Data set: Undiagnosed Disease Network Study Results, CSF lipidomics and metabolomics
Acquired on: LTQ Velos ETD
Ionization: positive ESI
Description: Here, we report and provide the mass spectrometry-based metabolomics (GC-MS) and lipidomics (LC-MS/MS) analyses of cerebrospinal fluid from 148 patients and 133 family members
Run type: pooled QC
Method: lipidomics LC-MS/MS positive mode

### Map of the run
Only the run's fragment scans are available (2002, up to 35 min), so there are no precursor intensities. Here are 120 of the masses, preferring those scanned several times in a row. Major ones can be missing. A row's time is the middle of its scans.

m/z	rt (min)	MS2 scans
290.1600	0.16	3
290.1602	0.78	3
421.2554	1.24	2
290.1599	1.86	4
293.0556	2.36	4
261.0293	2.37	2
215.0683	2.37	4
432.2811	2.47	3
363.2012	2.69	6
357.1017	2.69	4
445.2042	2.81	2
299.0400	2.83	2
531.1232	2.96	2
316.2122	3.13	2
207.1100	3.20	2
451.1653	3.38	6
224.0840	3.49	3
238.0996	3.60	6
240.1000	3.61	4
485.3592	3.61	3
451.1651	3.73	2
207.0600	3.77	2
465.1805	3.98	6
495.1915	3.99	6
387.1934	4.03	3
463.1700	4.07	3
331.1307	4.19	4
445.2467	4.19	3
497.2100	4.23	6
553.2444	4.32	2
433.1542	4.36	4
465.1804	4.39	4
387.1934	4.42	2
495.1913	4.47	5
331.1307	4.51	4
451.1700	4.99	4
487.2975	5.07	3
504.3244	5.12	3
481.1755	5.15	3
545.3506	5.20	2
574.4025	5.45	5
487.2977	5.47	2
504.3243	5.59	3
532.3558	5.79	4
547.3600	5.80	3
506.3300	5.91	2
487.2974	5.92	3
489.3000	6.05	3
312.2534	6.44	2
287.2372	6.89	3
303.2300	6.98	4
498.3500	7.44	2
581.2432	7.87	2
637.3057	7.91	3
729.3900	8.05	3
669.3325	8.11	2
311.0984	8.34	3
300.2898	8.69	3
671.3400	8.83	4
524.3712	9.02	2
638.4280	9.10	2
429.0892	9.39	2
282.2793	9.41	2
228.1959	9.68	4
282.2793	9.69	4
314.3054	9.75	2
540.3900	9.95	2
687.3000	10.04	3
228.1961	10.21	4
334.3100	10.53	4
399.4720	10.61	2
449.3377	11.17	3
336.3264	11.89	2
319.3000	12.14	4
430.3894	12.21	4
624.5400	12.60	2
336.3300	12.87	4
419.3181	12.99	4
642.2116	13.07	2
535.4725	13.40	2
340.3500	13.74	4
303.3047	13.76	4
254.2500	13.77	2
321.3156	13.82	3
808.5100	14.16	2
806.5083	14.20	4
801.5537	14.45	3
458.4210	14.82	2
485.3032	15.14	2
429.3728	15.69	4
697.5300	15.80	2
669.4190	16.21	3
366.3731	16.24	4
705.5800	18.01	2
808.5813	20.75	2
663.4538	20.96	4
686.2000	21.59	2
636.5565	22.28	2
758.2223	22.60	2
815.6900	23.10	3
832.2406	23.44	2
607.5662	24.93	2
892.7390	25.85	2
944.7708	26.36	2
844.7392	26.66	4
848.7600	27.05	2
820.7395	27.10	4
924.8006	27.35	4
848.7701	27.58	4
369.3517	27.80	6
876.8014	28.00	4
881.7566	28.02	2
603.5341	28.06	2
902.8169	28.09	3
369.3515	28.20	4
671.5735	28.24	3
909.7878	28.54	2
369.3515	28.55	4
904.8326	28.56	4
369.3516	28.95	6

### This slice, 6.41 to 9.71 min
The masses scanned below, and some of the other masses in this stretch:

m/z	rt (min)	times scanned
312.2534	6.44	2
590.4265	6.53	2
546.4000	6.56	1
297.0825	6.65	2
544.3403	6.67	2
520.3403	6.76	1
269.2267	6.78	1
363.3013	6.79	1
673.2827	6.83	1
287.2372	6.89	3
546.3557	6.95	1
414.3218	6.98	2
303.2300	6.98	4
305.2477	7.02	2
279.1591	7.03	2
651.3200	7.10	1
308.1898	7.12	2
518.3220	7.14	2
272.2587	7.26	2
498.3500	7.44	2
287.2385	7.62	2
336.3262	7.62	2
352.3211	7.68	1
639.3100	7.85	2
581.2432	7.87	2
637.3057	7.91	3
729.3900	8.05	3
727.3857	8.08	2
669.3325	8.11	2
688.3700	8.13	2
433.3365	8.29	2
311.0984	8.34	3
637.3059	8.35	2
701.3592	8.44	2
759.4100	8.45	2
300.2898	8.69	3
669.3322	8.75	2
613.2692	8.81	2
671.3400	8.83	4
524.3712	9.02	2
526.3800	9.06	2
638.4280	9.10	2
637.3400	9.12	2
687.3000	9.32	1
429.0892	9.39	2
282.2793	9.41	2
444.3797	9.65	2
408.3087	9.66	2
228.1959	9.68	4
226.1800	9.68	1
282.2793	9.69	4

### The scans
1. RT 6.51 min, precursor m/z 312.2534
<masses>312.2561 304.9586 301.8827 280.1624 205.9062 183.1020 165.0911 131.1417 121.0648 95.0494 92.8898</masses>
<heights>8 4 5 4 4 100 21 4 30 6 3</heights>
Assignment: Fragment formulas: 183.1020 C10H15O3+, 121.0648 C8H9O+. C18H34NO3+; most likely C18H30O3 as [M+NH4]+. No structure assigned.
Structure candidates for C18H30O3 [M+NH4]+, most likely first:
NP-40, CC(C)(C)CC(C)(C)c1ccc(OCCOCCO)cc1, p=0.63
other, p=0.37

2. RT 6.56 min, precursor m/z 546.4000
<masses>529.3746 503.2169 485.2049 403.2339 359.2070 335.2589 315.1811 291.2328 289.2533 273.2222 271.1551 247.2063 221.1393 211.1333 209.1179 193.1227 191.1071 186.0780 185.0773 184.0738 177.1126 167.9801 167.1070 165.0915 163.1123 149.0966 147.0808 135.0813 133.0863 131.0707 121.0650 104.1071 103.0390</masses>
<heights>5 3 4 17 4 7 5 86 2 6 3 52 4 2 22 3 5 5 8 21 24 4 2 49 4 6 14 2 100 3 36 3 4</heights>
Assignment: Fragment formulas: 291.2328 C19H31O2+, 247.2063 C17H27O+, 165.0915 C10H13O2+, 121.0650 C8H9O+. [M+NH4]+ of C29H52O8; a weak lead is CCCCCCCCCc1ccc(OCCOCCOCCOCCOCCOCCOCCO)cc1 or something close to it.
Structure candidates for C29H52O8 [M+NH4]+, most likely first:
CCCCCCCCCc1ccc(OCCOCCOCCOCCOCCOCCOCCO)cc1, p=0.21
CCCCCCC(C)(C)c1ccc(OCCOCCOCCOCCOCCOCCOCCO)cc1, p=0.17
other, p=0.62

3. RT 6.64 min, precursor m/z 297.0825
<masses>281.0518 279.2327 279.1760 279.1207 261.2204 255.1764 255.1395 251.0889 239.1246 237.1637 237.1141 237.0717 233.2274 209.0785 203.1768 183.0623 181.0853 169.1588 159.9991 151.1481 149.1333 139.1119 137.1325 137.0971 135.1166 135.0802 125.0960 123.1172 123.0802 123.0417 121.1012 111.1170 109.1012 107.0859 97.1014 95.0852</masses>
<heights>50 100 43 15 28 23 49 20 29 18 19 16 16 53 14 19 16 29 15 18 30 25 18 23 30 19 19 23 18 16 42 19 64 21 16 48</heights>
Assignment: Likely siloxane background ion. This scan alone may not settle the call.

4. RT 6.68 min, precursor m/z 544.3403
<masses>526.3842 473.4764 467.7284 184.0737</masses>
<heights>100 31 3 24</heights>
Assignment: Tentative composition C28H51NO7P+. Much of the strong signal is not assigned to this ion.

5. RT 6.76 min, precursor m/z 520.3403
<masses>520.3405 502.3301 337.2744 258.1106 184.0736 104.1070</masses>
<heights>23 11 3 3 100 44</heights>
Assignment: Fragments are those of a lysophosphatidylcholine. Mass fits LPC 18:2, C26H50NO7P, as [M+H]+.

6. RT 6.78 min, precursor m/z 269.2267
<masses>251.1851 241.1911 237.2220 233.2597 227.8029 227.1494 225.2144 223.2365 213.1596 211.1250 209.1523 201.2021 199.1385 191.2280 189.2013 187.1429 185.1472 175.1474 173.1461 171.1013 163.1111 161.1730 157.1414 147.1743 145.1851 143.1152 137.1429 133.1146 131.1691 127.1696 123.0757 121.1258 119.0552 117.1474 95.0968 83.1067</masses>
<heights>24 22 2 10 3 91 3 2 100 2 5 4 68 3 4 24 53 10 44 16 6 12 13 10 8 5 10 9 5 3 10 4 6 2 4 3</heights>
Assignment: Tentative composition C20H29+. This scan alone may not settle the call. Much of the strong signal is not assigned to this ion.

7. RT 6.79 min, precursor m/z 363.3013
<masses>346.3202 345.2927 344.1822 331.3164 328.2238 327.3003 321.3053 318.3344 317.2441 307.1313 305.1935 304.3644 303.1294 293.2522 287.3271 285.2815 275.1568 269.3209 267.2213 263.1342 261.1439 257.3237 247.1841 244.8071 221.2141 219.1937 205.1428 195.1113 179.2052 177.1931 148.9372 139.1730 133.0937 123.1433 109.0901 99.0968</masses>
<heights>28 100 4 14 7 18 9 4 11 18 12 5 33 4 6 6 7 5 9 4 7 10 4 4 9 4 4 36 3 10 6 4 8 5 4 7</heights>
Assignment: Tentative composition C22H39N2O2+. This scan alone may not settle the call.

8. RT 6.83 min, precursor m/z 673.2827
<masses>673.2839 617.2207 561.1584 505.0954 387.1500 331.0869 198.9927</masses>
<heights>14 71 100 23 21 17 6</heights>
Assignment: Precursor loses C4H8 to 617.2207. Candidate ion formulas, none certain: C33H46NaO13+, score 0.59. If right, neutral C33H46O13, [M+Na]+.

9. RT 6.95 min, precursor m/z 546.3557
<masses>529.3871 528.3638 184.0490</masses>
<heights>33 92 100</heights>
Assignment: Tentative composition C28H53NO7P+. This scan alone may not settle the call. Much of the strong signal is not assigned to this ion.

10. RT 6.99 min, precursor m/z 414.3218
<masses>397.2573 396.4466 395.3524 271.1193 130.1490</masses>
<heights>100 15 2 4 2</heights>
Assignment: Tentative composition C23H44NO5+. This scan alone may not settle the call.

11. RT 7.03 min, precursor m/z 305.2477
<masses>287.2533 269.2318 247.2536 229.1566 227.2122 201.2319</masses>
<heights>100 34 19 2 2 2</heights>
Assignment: The ion is C20H33O2+. This scan alone may not settle the call. Much of the strong signal is not assigned to this ion.

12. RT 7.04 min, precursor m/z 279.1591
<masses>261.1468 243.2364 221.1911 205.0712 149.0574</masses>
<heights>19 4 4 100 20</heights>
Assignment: The ion is C16H23O4+. This scan alone may not settle the call. Much of the strong signal is not assigned to this ion.

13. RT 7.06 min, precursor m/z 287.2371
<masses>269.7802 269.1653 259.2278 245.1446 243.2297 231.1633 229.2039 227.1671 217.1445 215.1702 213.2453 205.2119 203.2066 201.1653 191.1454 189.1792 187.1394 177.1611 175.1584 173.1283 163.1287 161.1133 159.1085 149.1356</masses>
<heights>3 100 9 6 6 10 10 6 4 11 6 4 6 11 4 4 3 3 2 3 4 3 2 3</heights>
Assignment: Tentative composition C20H31O+. This scan alone may not settle the call. Much of the strong signal is not assigned to this ion.

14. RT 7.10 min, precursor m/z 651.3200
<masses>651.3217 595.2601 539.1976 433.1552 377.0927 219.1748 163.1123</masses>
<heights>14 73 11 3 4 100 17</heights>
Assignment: By mass alone: 163.1123 C11H15O+. Candidate ion formulas, none certain: C30H51O15+, score 0.33.

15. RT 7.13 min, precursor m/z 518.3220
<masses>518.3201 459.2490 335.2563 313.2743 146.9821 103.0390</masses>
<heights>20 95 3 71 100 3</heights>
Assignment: Precursor loses C3H9N to 459.2490. Fragment formulas: 459.2490 C21H41NaO7P+, 313.2743 C19H37O3+, 146.9821 C2H5NaO4P+. Tentatively the lipid LPC 16:0 (C24H50NO7P, [M+Na]+).

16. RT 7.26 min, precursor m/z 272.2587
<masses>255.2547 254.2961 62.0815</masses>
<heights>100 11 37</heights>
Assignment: The ion is C16H34NO2+. This scan alone may not settle the call.

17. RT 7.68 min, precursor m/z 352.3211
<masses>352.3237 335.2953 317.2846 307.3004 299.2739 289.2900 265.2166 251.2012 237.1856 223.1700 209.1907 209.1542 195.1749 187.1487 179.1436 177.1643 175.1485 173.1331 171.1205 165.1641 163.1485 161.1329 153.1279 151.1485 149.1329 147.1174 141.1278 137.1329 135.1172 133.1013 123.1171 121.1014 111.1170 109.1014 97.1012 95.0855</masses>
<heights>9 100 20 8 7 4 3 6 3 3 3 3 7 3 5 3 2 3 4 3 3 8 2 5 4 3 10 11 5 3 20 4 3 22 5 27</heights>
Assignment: The ion is C22H42NO2+.

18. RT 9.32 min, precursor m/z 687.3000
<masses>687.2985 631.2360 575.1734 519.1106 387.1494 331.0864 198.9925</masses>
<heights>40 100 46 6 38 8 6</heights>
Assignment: Candidate ion formulas, none certain: C34H48NaO13+, score 0.09.

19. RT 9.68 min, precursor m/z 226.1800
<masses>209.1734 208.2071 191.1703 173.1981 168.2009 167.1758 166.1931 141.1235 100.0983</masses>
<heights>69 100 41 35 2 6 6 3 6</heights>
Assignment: The ion is C13H24NO2+. This scan alone may not settle the call. Much of the strong signal is not assigned to this ion.

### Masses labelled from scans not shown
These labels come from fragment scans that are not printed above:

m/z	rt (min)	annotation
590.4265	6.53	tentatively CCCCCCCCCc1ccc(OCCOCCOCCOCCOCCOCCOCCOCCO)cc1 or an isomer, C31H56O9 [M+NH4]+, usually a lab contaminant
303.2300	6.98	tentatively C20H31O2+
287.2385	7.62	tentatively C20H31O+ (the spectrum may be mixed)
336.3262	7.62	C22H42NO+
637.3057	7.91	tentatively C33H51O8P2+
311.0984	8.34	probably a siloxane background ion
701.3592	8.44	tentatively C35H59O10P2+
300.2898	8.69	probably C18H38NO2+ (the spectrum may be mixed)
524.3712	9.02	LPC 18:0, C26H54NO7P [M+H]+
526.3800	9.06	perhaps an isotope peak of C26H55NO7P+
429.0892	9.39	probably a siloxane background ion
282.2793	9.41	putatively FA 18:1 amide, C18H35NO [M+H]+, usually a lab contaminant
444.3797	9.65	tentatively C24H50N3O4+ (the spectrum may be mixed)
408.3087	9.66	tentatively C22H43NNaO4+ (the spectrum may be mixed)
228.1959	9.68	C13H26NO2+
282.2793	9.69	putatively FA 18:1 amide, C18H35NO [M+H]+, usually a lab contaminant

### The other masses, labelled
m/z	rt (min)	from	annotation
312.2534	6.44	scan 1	probably C18H30O3 [M+NH4]+
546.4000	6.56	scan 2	tentatively CCCCCCCCCc1ccc(OCCOCCOCCOCCOCCOCCOCCO)cc1 or an isomer, C29H52O8 [M+NH4]+, usually a lab contaminant
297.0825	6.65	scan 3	probably a siloxane background ion
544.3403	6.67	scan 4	tentatively C28H51NO7P+ (the spectrum may be mixed)
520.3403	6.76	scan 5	LPC 18:2, C26H50NO7P [M+H]+
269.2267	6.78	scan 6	tentatively C20H29+ (the spectrum may be mixed)
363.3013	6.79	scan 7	tentatively C22H39N2O2+
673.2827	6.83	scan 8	unassigned
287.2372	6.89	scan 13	tentatively C20H31O+ (the spectrum may be mixed)
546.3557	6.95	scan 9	tentatively C28H53NO7P+ (the spectrum may be mixed)
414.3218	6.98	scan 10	tentatively C23H44NO5+
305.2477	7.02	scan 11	probably C20H33O2+ (the spectrum may be mixed)
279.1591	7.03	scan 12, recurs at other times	probably C16H23O4+ (the spectrum may be mixed) (perhaps background, or a peak's tail)
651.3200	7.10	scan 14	unassigned
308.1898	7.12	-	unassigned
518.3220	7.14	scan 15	tentatively LPC 16:0, C24H50NO7P [M+Na]+
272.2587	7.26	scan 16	probably C16H34NO2+
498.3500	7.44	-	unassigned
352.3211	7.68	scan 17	C22H42NO2+
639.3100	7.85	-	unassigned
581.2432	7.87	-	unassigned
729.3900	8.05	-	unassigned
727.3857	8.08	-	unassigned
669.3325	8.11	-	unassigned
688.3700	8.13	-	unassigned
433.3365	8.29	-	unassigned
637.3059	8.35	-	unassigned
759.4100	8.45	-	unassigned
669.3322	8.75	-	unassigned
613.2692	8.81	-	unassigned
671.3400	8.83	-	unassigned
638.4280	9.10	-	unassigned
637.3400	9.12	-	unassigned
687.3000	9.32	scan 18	unassigned
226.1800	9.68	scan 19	probably C13H24NO2+ (the spectrum may be mixed)